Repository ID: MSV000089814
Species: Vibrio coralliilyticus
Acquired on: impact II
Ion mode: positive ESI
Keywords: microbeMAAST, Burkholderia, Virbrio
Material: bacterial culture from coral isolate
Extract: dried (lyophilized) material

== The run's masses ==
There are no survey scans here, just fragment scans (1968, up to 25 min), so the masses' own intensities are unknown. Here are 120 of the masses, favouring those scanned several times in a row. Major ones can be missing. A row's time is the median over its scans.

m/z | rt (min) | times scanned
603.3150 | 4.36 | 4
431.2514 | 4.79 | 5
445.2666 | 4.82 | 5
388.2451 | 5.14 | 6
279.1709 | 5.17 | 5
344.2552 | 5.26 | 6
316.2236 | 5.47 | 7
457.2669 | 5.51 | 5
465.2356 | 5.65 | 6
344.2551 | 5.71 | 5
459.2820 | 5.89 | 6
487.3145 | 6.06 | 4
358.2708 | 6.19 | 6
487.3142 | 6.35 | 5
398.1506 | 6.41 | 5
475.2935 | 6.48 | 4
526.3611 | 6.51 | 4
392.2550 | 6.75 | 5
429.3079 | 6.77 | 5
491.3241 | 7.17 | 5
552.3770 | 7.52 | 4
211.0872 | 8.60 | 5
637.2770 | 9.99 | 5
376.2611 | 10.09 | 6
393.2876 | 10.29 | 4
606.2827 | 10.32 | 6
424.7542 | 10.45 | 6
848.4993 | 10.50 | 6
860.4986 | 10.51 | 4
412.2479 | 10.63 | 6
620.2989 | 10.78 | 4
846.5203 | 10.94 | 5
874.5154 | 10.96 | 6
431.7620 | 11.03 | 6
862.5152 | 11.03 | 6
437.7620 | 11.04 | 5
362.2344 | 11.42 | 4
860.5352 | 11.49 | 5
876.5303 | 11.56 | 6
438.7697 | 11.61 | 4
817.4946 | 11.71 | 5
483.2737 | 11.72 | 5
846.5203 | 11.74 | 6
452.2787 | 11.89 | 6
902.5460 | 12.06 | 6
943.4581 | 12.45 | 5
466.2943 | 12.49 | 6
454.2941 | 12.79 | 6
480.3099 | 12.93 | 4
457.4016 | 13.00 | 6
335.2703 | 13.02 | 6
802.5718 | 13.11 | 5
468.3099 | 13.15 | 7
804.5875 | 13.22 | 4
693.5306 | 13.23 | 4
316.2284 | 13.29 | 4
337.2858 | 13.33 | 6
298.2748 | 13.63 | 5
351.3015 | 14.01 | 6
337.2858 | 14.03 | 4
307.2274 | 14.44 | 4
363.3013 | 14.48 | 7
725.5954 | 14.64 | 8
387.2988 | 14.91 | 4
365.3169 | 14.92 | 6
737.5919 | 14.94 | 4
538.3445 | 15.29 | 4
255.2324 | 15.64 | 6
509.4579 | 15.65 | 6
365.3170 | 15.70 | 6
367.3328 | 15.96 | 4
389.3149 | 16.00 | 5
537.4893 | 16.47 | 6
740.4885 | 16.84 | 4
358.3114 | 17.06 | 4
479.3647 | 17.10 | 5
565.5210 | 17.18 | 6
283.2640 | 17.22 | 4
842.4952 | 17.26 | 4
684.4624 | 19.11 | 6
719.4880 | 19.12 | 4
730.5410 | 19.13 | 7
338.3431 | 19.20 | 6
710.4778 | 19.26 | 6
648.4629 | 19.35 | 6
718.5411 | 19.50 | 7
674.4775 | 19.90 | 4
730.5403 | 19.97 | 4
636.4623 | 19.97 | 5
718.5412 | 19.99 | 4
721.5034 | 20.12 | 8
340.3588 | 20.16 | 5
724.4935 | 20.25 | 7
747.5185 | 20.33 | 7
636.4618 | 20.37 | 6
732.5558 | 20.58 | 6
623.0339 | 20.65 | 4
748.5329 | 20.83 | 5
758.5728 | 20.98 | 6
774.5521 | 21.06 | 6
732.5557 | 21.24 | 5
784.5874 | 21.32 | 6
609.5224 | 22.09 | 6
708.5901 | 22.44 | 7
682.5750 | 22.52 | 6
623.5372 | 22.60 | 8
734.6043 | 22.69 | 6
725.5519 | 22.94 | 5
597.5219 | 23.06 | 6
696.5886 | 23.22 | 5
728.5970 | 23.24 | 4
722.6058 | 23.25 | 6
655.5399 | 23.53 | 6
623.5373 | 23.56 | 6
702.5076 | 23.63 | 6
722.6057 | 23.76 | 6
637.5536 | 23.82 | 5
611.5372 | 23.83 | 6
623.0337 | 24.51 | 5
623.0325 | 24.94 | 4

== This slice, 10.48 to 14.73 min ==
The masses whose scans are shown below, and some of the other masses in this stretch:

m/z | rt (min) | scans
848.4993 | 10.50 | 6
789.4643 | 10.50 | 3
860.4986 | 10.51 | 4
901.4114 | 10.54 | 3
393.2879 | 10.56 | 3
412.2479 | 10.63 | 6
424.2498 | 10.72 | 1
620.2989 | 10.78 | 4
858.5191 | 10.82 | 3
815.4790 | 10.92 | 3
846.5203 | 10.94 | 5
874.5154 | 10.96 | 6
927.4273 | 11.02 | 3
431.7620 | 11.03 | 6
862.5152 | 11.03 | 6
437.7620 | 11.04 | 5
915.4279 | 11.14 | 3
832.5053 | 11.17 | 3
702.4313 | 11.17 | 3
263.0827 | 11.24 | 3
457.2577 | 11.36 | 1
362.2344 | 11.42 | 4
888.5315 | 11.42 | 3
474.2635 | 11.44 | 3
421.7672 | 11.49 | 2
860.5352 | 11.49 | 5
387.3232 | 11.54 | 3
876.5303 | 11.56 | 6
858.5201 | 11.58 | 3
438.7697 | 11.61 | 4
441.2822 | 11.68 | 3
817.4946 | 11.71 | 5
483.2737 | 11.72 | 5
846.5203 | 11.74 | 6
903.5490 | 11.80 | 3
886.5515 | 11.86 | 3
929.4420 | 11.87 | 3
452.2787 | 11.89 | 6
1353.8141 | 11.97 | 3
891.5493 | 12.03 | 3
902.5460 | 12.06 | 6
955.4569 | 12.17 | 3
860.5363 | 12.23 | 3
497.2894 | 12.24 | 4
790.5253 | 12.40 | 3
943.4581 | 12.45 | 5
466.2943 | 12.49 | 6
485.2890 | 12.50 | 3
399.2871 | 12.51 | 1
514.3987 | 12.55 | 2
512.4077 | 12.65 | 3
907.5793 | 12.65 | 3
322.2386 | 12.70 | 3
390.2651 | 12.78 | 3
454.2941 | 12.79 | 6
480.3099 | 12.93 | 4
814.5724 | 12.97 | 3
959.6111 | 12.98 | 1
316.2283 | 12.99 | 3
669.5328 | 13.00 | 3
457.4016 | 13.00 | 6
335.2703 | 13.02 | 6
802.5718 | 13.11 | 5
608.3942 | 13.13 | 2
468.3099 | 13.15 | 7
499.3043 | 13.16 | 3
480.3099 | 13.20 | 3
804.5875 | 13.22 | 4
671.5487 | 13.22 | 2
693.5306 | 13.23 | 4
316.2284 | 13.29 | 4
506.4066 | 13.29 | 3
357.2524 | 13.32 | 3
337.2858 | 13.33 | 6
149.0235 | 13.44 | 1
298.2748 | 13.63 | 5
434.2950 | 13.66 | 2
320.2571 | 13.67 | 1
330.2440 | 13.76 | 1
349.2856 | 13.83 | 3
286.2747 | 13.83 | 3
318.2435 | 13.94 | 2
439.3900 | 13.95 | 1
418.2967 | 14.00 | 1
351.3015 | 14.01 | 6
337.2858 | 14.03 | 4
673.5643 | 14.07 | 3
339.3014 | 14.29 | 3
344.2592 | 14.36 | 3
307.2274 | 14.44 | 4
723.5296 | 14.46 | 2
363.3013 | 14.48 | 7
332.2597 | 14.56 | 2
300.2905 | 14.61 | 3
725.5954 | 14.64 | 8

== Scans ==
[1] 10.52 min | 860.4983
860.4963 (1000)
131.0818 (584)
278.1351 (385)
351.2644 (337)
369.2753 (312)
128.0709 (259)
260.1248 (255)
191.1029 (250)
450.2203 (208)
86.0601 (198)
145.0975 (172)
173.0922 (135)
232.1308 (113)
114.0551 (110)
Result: Best ion formula, uncertain: C39H70N7O14+. Likely class: Carboxylic acids and derivatives.
Fragment ions: 860.4963: C39H70N7O14+ (precursor); 351.2644: C20H35N2O3+; 232.1308: C10H14N7+; 173.0922: C7H13N2O3+; 145.0975: C6H13N2O2+; 131.0818: C5H11N2O2+; 128.0709: C6H10NO2+; 114.0551: C5H8NO2+; 86.0601: C4H8NO+

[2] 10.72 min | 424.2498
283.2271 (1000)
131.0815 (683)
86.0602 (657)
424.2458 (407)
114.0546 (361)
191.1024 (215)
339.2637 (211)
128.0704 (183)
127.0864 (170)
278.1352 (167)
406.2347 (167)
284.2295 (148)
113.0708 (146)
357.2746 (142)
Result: Tentatively the lipid LPE 14:1 (C19H38NO7P, [M+H]+).
Fragment ions: 424.2458: C19H39NO7P+ (precursor); 406.2347: C19H37NO6P+ (loss of H2O); 283.2271: C17H31O3+; 128.0704: C6H10NO2+; 114.0546: C5H8NO2+; 86.0602: C4H8NO+

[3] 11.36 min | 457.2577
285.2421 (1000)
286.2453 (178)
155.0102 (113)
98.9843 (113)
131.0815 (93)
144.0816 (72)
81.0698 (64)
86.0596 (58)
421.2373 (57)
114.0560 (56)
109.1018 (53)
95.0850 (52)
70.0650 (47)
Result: Tentatively the lipid LPG 14:0 (C20H41O9P, [M+H]+).
Fragment ions: 285.2421: C17H33O3+; 155.0102: C3H8O5P+; 109.1018: C8H13+; 98.9843: H4O4P+; 95.0850: C7H11+; 81.0698: C6H9+

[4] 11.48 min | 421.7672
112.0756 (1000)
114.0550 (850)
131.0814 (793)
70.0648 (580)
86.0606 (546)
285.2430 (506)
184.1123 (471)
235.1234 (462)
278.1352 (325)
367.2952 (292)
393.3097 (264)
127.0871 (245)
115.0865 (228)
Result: Small ions: 131.0814 C5H11N2O2+, 127.0871 C6H11N2O+, 115.0865 C5H11N2O+, 114.0550 C5H8NO2+, 112.0756 C6H10NO+, 86.0606 C4H8NO+, 70.0648 C4H8N+. Commonly read as 70.0648 (proline immonium), though other structures fit. Formula: undetermined. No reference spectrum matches.

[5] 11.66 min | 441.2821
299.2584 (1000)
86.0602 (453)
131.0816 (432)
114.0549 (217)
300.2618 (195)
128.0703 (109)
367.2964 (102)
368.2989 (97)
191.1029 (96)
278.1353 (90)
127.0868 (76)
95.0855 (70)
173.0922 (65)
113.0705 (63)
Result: Small ions: 131.0816 C5H11N2O2+, 127.0868 C6H11N2O+, 114.0549 C5H8NO2+, 113.0705 C5H9N2O+, 95.0855 C7H11+, 86.0602 C4H8NO+. Formula candidates: C19H41N2O9+ 0.08. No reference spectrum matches.

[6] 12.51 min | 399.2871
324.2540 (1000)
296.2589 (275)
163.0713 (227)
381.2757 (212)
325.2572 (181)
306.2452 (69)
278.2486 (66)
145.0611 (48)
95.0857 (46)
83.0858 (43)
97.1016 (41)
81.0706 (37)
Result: C21H39N2O5+; most likely C21H38N2O5 as [M+H]+. No structure assigned.
Fragment ions: 381.2757: C21H37N2O4+ (loss of H2O); 324.2540: C19H34NO3+ (loss of C2H5NO2); 296.2589: C18H34NO2+; 278.2486: C18H32NO+; 163.0713: C5H11N2O4+; 145.0611: C5H9N2O3+; 97.1016: C7H13+; 95.0857: C7H11+; 83.0858: C6H11+

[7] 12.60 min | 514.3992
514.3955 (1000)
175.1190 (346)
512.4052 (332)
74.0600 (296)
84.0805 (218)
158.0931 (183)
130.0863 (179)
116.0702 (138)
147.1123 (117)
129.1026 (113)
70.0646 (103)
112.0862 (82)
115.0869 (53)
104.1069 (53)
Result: C26H52N5O5+; most likely C26H51N5O5 as [M+H]+. No structure assigned.
Candidates for C26H51N5O5 [M+H]+, with the chance of each: CCCCCCCCCCCCCCCC(=O)NC(CCCNC(=N)N)C(=O)NC(C(=O)O)C(C)O (in silico), p=0.11; CCCCCCCCCCCCCCCC(=O)NC(C(=O)NC(CCCNC(=N)N)C(=O)O)C(C)O (in silico), p=0.08; none of these, p=0.81
Fragment ions: 514.3955: C26H52N5O5+ (precursor); 175.1190: C6H15N4O2+; 158.0931: C6H12N3O2+; 147.1123: C6H15N2O2+; 130.0863: C6H12NO2+; 129.1026: C6H13N2O+; 116.0702: C5H10NO2+; 115.0869: C5H11N2O+; 112.0862: C5H10N3+; 104.1069: C5H14NO+; 84.0805: C5H10N+; 74.0600: C3H8NO+; 70.0646: C4H8N+

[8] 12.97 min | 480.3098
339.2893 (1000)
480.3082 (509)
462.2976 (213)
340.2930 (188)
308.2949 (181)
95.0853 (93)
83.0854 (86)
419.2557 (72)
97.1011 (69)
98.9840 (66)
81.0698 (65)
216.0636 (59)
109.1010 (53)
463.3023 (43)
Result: [M+H]+ of LPE 18:1, C23H46NO7P (rule-based lipid annotation).
Fragment ions: 480.3082: C23H47NO7P+ (precursor); 462.2976: C23H45NO6P+ (loss of H2O); 419.2557: C21H40O6P+ (loss of C2H7NO); 339.2893: C21H39O3+; 308.2949: C20H38NO+; 216.0636: C5H15NO6P+; 109.1010: C8H13+; 98.9840: H4O4P+; 97.1011: C7H13+; 95.0853: C7H11+; 83.0854: C6H11+; 81.0698: C6H9+

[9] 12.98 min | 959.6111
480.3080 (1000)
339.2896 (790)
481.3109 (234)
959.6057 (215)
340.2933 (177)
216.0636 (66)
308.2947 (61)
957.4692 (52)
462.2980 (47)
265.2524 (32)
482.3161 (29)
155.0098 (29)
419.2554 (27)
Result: Elutes with scan 8, and together they fit one molecule, C23H46NO7P, as [M+H]+ there and [2M+H]+ here. That would make the ion C46H93N2O14P2+.
Fragment ions: 959.6057: C46H93N2O14P2+ (precursor); 339.2896: C21H39O3+; 308.2947: C20H38NO+; 216.0636: C5H15NO6P+

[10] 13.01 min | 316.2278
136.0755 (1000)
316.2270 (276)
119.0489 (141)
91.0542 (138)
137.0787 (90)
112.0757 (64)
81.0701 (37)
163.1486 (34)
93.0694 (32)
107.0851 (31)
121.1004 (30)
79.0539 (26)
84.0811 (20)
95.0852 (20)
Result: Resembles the [M+H]+ spectrum of a known compound (COc1ccccc1CCC(C)(C)NCC(O)c1ccc(O)cc1, m/z 330.2064); the precursor differs by +H2 -O. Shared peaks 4, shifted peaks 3. That gives C20H29NO2 ([M+H]+). Suggests a carbonyl reduced to CH2. The scaffold is a hypothesis.
Fragment ions: 316.2270: C20H30NO2+ (precursor); 163.1486: C12H19+; 136.0755: C8H10NO+; 119.0489: C8H7O+; 107.0851: C8H11+; 95.0852: C7H11+; 93.0694: C7H9+; 91.0542: C7H7+

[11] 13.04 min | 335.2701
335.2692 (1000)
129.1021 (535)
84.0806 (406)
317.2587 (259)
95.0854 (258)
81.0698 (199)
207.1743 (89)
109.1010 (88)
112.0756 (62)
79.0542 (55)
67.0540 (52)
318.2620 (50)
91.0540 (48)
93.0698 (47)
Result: Composition C20H35N2O2+; not identified further.
Fragment ions: 335.2692: C20H35N2O2+ (precursor); 317.2587: C20H33N2O+ (loss of H2O); 207.1743: C14H23O+; 129.1021: C6H13N2O+; 112.0756: C6H10NO+; 109.1010: C8H13+; 95.0854: C7H11+; 93.0698: C7H9+; 91.0540: C7H7+; 84.0806: C5H10N+; 81.0698: C6H9+; 79.0542: C6H7+; 67.0540: C5H7+

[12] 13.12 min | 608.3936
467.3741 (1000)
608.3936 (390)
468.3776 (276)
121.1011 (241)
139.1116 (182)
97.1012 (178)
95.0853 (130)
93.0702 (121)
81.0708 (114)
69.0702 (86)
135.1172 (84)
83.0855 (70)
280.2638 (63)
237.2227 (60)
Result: Composition C30H59NO9P+; not identified further. Likely class: Glycerophospholipids.
Fragment ions: 608.3936: C30H59NO9P+ (precursor); 467.3741: C28H51O5+; 280.2638: C18H34NO+; 139.1116: C9H15O+; 135.1172: C10H15+; 121.1011: C9H13+; 97.1012: C7H13+; 95.0853: C7H11+; 93.0702: C7H9+; 83.0855: C6H11+; 81.0708: C6H9+; 69.0702: C5H9+

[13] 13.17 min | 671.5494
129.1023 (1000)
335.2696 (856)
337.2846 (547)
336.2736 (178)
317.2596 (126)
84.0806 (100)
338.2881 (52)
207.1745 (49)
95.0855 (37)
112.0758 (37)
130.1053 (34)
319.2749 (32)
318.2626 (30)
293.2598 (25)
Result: Small ions: 129.1023 C6H13N2O+, 84.0806 C5H10N+. Formula candidates: C38H76N2O5P+ 0.12. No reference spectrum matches.

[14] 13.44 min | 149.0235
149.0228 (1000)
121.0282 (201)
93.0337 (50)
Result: Best ion formula, uncertain: C8H5O3+.
Fragment ions: 149.0228: C8H5O3+ (precursor); 121.0282: C7H5O2+ (loss of CO); 93.0337: C6H5O+ (loss of C2O2)

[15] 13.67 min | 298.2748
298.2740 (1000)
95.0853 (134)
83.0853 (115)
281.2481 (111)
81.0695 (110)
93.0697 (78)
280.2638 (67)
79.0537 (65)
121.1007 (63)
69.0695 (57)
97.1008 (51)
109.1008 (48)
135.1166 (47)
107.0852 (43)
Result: Composition C18H36NO2+; not identified further. Likely class: Organonitrogen compounds.
Fragment ions: 298.2740: C18H36NO2+ (precursor); 281.2481: C18H33O2+ (loss of NH3); 280.2638: C18H34NO+ (loss of H2O); 135.1166: C10H15+; 121.1007: C9H13+; 109.1008: C8H13+; 107.0852: C8H11+; 97.1008: C7H13+; 95.0853: C7H11+; 93.0697: C7H9+; 83.0853: C6H11+; 81.0695: C6H9+; 79.0537: C6H7+; 69.0695: C5H9+

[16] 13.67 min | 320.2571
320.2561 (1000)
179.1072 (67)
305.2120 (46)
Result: Composition C18H35NNaO2+; not identified further. This ion alone may not settle the call.

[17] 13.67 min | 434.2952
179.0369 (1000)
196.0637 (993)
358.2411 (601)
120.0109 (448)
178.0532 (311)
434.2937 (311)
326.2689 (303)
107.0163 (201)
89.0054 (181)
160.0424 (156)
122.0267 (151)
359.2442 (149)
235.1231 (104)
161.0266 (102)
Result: [M+H]+ of C22H43NO5S; a weak lead is CCCCCCCCCCCCCCCC(=O)NC(CSCC(O)CO)C(=O)O or something close to it. Likely class: Carboxylic acids and derivatives.
Fragment ions: 434.2937: C22H44NO5S+ (precursor); 358.2411: C19H36NO3S+ (loss of C3H8O2); 326.2689: C19H36NO3+; 196.0637: C6H14NO4S+; 179.0369: C6H11O4S+; 178.0532: C6H12NO3S+; 161.0266: C6H9O3S+; 160.0424: C6H10NO2S+; 122.0267: C3H8NO2S+; 120.0109: C3H6NO2S+; 107.0163: C3H7O2S+; 89.0054: C3H5OS+

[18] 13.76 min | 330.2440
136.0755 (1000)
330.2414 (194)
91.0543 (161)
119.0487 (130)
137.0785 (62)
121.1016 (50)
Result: Best ion formula, uncertain: C21H32NO2+.
Fragment ions: 330.2414: C21H32NO2+ (precursor); 136.0755: C8H10NO+; 121.1016: C9H13+; 119.0487: C8H7O+; 91.0543: C7H7+

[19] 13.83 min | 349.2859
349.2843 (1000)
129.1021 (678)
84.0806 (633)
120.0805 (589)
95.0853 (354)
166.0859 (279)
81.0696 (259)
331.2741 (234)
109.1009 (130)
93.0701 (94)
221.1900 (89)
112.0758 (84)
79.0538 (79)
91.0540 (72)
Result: Composition C21H37N2O2+; not identified further. Likely class: Carboxylic acids and derivatives.
Fragment ions: 349.2843: C21H37N2O2+ (precursor); 331.2741: C21H35N2O+ (loss of H2O); 221.1900: C15H25O+; 166.0859: C9H12NO2+; 129.1021: C6H13N2O+; 120.0805: C8H10N+; 112.0758: C6H10NO+; 109.1009: C8H13+; 95.0853: C7H11+; 93.0701: C7H9+; 91.0540: C7H7+; 84.0806: C5H10N+; 81.0696: C6H9+; 79.0538: C6H7+

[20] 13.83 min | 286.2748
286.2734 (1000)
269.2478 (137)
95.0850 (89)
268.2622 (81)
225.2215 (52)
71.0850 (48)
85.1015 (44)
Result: [M+H]+ of C17H35NO2; probably Pentadecanoyl Ethanolamide, CCCCCCCCCCCCCCC(=O)NCCO or a near isomer. Likely class: Organonitrogen compounds.
Candidates for C17H35NO2 [M+H]+, with the chance of each: Pentadecanoyl Ethanolamide, CCCCCCCCCCCCCCC(=O)NCCO, p=0.12; none of these, p=0.88
Fragment ions: 286.2734: C17H36NO2+ (precursor); 269.2478: C17H33O2+ (loss of NH3); 268.2622: C17H34NO+ (loss of H2O); 225.2215: C15H29O+ (loss of C2H7NO); 95.0850: C7H11+; 85.1015: C6H13+; 71.0850: C5H11+

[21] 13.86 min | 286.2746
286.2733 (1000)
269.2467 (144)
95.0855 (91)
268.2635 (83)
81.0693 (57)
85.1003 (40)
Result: [M+H]+ of C17H35NO2; probably Pentadecanoyl Ethanolamide, CCCCCCCCCCCCCCC(=O)NCCO or a near isomer. Likely class: Organonitrogen compounds.
Candidates for C17H35NO2 [M+H]+, with the chance of each: Pentadecanoyl Ethanolamide, CCCCCCCCCCCCCCC(=O)NCCO, p=0.13; none of these, p=0.87
Fragment ions: 286.2733: C17H36NO2+ (precursor); 269.2467: C17H33O2+ (loss of NH3); 268.2635: C17H34NO+ (loss of H2O); 95.0855: C7H11+; 85.1003: C6H13+; 81.0693: C6H9+

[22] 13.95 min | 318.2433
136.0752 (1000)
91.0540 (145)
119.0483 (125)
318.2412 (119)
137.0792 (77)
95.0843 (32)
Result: Composition C20H32NO2+; not identified further.
Fragment ions: 318.2412: C20H32NO2+ (precursor); 136.0752: C8H10NO+; 119.0483: C8H7O+; 91.0540: C7H7+

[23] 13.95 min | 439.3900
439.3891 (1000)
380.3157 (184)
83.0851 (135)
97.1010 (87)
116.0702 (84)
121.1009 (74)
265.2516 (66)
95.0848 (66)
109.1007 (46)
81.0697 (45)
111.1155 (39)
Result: Best ion formula, uncertain: C26H51N2O3+.
Fragment ions: 439.3891: C26H51N2O3+ (precursor); 380.3157: C23H42NO3+ (loss of C3H9N); 265.2516: C18H33O+; 121.1009: C9H13+; 116.0702: C5H10NO2+; 109.1007: C8H13+; 97.1010: C7H13+; 95.0848: C7H11+; 83.0851: C6H11+; 81.0697: C6H9+

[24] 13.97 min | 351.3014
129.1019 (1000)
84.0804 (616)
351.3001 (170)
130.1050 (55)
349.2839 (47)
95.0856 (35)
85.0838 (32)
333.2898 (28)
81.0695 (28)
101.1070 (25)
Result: C21H39N2O2+; most likely C21H38N2O2 as [M+H]+. No structure assigned. Likely class: Carboxylic acids and derivatives.
Candidates for C21H38N2O2 [M+H]+, with the chance of each: CCCCCCCCCCCCC=CC(=O)NC1CCCCNC1=O (in silico), p=0.20; none of these, p=0.80
Fragment ions: 351.3001: C21H39N2O2+ (precursor); 129.1019: C6H13N2O+; 84.0804: C5H10N+

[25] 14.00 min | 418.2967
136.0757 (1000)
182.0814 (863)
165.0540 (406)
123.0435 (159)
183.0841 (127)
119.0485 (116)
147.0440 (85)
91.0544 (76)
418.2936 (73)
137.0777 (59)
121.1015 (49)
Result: C25H40NO4+; most likely C25H39NO4 as [M+H]+. No structure assigned. Likely class: Carboxylic acids and derivatives.
Fragment ions: 418.2936: C25H40NO4+ (precursor); 182.0814: C9H12NO3+; 165.0540: C9H9O3+; 147.0440: C9H7O2+; 136.0757: C8H10NO+; 123.0435: C7H7O2+; 121.1015: C9H13+; 119.0485: C8H7O+; 91.0544: C7H7+

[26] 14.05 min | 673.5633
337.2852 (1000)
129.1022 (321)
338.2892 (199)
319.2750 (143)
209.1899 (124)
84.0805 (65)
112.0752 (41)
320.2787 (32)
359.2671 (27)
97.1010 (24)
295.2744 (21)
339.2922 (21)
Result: Best ion formula, uncertain: C40H73N4O4+. Likely class: Carboxylic acids and derivatives.
Fragment ions: 337.2852: C20H37N2O2+; 319.2750: C20H35N2O+; 209.1899: C14H25O+; 129.1022: C6H13N2O+; 112.0752: C6H10NO+; 84.0805: C5H10N+

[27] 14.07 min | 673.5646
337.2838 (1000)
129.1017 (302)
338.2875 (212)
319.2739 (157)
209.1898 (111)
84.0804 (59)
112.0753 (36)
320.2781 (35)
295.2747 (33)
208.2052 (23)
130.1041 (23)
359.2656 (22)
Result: Best ion formula, uncertain: C40H73N4O4+. Likely class: Carboxylic acids and derivatives.
Fragment ions: 337.2838: C20H37N2O2+; 319.2739: C20H35N2O+; 209.1898: C14H25O+; 129.1017: C6H13N2O+; 84.0804: C5H10N+

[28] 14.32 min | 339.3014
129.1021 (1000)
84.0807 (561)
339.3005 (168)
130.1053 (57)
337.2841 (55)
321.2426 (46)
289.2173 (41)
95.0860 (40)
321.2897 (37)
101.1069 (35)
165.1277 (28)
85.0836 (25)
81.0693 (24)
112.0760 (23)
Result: Composition C20H39N2O2+; not identified further. Likely class: Carboxylic acids and derivatives.
Fragment ions: 339.3005: C20H39N2O2+ (precursor); 129.1021: C6H13N2O+; 84.0807: C5H10N+

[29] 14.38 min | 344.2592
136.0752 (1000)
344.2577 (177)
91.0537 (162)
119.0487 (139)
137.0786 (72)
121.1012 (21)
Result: Composition C22H34NO2+; not identified further.
Fragment ions: 344.2577: C22H34NO2+ (precursor); 136.0752: C8H10NO+; 119.0487: C8H7O+; 91.0537: C7H7+

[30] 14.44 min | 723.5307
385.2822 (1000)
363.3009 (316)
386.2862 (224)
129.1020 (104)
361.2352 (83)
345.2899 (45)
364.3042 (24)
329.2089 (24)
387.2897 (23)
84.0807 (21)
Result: Formula candidates: C42H72N2NaO6+ 0.19. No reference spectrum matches.

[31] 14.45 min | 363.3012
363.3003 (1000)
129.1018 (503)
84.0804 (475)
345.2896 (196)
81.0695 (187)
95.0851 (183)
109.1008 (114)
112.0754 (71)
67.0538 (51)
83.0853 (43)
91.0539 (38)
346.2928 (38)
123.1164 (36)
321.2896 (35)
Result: Composition C22H39N2O2+; not identified further. Likely class: Carboxylic acids and derivatives.
Fragment ions: 363.3003: C22H39N2O2+ (precursor); 345.2896: C22H37N2O+ (loss of H2O); 321.2896: C20H37N2O+ (loss of C2H2O); 129.1018: C6H13N2O+; 123.1164: C9H15+; 112.0754: C6H10NO+; 109.1008: C8H13+; 95.0851: C7H11+; 91.0539: C7H7+; 84.0804: C5H10N+; 83.0853: C6H11+; 81.0695: C6H9+; 67.0538: C5H7+

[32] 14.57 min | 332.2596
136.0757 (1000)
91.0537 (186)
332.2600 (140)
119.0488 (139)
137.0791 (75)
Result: Composition C21H34NO2+; not identified further.
Candidates for C21H35NO3 [M+H-H2O]+, with the chance of each: CCCCCCCCCCCCC(=O)NCC(O)c1ccc(O)cc1 (in silico), p=0.12; none of these, p=0.88
Fragment ions: 332.2600: C21H34NO2+ (precursor); 136.0757: C8H10NO+; 119.0488: C8H7O+; 91.0537: C7H7+

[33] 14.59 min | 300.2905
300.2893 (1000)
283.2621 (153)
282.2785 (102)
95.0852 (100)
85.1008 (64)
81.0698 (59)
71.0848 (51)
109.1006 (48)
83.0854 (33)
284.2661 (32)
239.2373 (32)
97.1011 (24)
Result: [M+H]+ of C18H37NO2; probably Palmitoylethanolamide, CCCCCCCCCCCCCCCC(=O)NCCO or a near isomer. Likely class: Organonitrogen compounds.
Fragment ions: 300.2893: C18H38NO2+ (precursor); 283.2621: C18H35O2+ (loss of NH3); 282.2785: C18H36NO+ (loss of H2O); 239.2373: C16H31O+ (loss of C2H7NO); 109.1006: C8H13+; 97.1011: C7H13+; 95.0852: C7H11+; 85.1008: C6H13+; 83.0854: C6H11+; 81.0698: C6H9+; 71.0848: C5H11+

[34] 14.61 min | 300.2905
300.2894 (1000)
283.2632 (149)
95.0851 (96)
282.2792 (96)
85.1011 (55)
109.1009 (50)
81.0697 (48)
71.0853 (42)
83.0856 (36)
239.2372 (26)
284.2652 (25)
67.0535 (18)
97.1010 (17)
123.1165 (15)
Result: [M+H]+ of C18H37NO2; probably Palmitoylethanolamide, CCCCCCCCCCCCCCCC(=O)NCCO or a near isomer.
Fragment ions: 300.2894: C18H38NO2+ (precursor); 283.2632: C18H35O2+ (loss of NH3); 282.2792: C18H36NO+ (loss of H2O); 239.2372: C16H31O+ (loss of C2H7NO); 123.1165: C9H15+; 109.1009: C8H13+; 97.1010: C7H13+; 95.0851: C7H11+; 85.1011: C6H13+; 83.0856: C6H11+; 81.0697: C6H9+; 71.0853: C5H11+; 67.0535: C5H7+

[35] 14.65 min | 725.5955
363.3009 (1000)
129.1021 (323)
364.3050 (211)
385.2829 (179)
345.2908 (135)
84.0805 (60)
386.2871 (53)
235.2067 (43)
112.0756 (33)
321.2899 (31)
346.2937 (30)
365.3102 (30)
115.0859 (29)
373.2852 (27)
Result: Possibly a dimer of the ion at 363.3009. Small ions: 129.1021 C6H13N2O+, 84.0805 C5H10N+. Formula: undetermined. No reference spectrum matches.

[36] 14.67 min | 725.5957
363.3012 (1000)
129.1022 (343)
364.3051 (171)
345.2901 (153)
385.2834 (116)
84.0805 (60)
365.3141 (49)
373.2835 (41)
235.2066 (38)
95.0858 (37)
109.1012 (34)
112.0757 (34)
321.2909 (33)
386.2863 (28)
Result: Possibly a dimer of the ion at 363.3012. Small ions: 129.1022 C6H13N2O+, 84.0805 C5H10N+. Formula: undetermined. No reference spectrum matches.

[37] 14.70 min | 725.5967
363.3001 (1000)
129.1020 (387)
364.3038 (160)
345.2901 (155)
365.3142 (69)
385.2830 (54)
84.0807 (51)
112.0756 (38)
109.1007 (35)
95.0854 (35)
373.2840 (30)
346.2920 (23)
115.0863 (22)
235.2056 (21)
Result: Possibly a dimer of the ion at 363.3001. Small ions: 84.0807 C5H10N+. Formula candidates: C42H82N2O5P+ 0.22. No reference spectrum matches.

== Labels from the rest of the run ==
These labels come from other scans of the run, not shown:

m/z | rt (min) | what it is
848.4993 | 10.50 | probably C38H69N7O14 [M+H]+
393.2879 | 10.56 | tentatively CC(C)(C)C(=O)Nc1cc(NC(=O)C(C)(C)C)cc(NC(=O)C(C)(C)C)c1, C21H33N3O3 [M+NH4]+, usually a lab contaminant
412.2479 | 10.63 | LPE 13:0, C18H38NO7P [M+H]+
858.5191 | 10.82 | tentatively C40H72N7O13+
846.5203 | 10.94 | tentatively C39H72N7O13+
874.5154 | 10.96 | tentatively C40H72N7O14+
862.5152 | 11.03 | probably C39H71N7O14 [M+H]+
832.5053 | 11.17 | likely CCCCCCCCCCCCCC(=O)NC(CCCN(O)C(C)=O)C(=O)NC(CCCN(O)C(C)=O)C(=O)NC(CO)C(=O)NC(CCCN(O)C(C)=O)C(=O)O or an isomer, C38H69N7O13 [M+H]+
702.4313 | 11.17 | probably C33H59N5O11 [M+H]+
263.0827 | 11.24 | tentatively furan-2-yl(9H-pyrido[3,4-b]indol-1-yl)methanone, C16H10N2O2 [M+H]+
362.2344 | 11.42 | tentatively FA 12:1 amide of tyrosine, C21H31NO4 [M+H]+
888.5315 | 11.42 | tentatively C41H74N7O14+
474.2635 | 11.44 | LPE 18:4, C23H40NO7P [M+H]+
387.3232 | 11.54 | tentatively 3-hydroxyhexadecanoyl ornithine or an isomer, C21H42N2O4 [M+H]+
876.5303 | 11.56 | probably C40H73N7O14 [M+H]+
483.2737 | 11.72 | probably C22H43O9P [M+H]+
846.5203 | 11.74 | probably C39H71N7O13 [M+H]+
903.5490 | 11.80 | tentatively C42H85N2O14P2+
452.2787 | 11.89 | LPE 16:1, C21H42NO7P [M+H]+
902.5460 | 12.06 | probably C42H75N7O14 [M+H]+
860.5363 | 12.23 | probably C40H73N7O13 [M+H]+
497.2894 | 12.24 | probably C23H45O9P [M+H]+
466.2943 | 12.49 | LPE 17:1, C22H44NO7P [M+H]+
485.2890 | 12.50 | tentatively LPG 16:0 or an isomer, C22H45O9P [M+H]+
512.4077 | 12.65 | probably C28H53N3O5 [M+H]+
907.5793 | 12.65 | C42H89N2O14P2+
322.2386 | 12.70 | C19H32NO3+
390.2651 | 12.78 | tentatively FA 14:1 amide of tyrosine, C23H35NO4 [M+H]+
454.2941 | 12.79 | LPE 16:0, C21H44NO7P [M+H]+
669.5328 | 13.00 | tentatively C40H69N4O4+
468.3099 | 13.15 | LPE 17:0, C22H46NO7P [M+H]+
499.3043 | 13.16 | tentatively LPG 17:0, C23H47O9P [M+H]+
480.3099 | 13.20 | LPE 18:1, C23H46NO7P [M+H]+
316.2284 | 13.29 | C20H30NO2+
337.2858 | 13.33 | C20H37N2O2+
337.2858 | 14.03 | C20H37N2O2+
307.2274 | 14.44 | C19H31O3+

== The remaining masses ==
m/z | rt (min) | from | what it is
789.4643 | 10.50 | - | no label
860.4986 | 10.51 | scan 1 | tentatively C39H70N7O14+
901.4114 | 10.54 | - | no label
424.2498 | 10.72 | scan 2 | tentatively LPE 14:1, C19H38NO7P [M+H]+
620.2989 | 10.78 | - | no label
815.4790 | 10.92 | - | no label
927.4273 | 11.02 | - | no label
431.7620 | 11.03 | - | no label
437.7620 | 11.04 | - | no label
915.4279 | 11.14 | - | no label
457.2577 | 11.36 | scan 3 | tentatively LPG 14:0, C20H41O9P [M+H]+
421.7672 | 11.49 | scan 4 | no label
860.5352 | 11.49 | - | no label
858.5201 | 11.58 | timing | probably [M+H-H2O]+ of the molecule that gives 876.5303 (C40H73N7O14)
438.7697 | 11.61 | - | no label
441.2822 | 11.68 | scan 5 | no label
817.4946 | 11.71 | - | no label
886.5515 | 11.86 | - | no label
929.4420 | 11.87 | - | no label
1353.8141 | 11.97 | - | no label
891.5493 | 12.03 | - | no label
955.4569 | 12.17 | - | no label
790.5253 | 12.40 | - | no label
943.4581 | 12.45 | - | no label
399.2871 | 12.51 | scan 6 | probably C21H38N2O5 [M+H]+
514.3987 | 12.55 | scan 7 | probably C26H51N5O5 [M+H]+
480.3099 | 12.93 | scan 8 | LPE 18:1, C23H46NO7P [M+H]+
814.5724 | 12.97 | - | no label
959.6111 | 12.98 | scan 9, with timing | probably [2M+H]+ of the molecule that gives 480.3099 (LPE 18:1)
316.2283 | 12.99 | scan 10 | probably C20H29NO2 [M+H]+
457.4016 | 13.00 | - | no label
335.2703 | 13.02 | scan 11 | C20H35N2O2+
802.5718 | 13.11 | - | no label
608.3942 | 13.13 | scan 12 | C30H59NO9P+
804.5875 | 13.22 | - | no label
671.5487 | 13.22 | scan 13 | no label
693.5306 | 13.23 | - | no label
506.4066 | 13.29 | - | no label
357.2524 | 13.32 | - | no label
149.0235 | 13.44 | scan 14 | tentatively C8H5O3+
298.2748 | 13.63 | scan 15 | C18H36NO2+
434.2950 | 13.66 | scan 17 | tentatively CCCCCCCCCCCCCCCC(=O)NC(CSCC(O)CO)C(=O)O or an isomer, C22H43NO5S [M+H]+
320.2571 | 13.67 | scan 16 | probably C18H35NNaO2+
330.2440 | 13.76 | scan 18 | tentatively C21H32NO2+
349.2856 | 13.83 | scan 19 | C21H37N2O2+
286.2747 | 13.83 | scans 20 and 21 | likely Pentadecanoyl Ethanolamide or an isomer, C17H35NO2 [M+H]+
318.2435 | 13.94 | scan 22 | C20H32NO2+
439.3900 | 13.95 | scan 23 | tentatively C26H51N2O3+
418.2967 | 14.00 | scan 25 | probably C25H39NO4 [M+H]+
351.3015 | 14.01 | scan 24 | probably C21H38N2O2 [M+H]+
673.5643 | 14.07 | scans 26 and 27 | tentatively C40H73N4O4+
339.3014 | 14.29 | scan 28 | C20H39N2O2+
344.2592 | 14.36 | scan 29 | C22H34NO2+
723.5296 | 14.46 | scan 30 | no label
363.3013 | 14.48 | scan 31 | C22H39N2O2+
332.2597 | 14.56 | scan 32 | C21H34NO2+
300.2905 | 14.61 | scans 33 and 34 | likely Palmitoylethanolamide or an isomer, C18H37NO2 [M+H]+
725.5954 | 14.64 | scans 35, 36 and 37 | no label

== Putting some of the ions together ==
- At 11.56 min, 2 masses probably come from one molecule, C40H73N7O14: 876.5303 [M+H]+ and 858.5201 [M+H-H2O]+.
- At 12.93 min, 2 masses probably come from one molecule, LPE 18:1 (C23H46NO7P): 480.3099 [M+H]+ and 959.6111 [2M+H]+.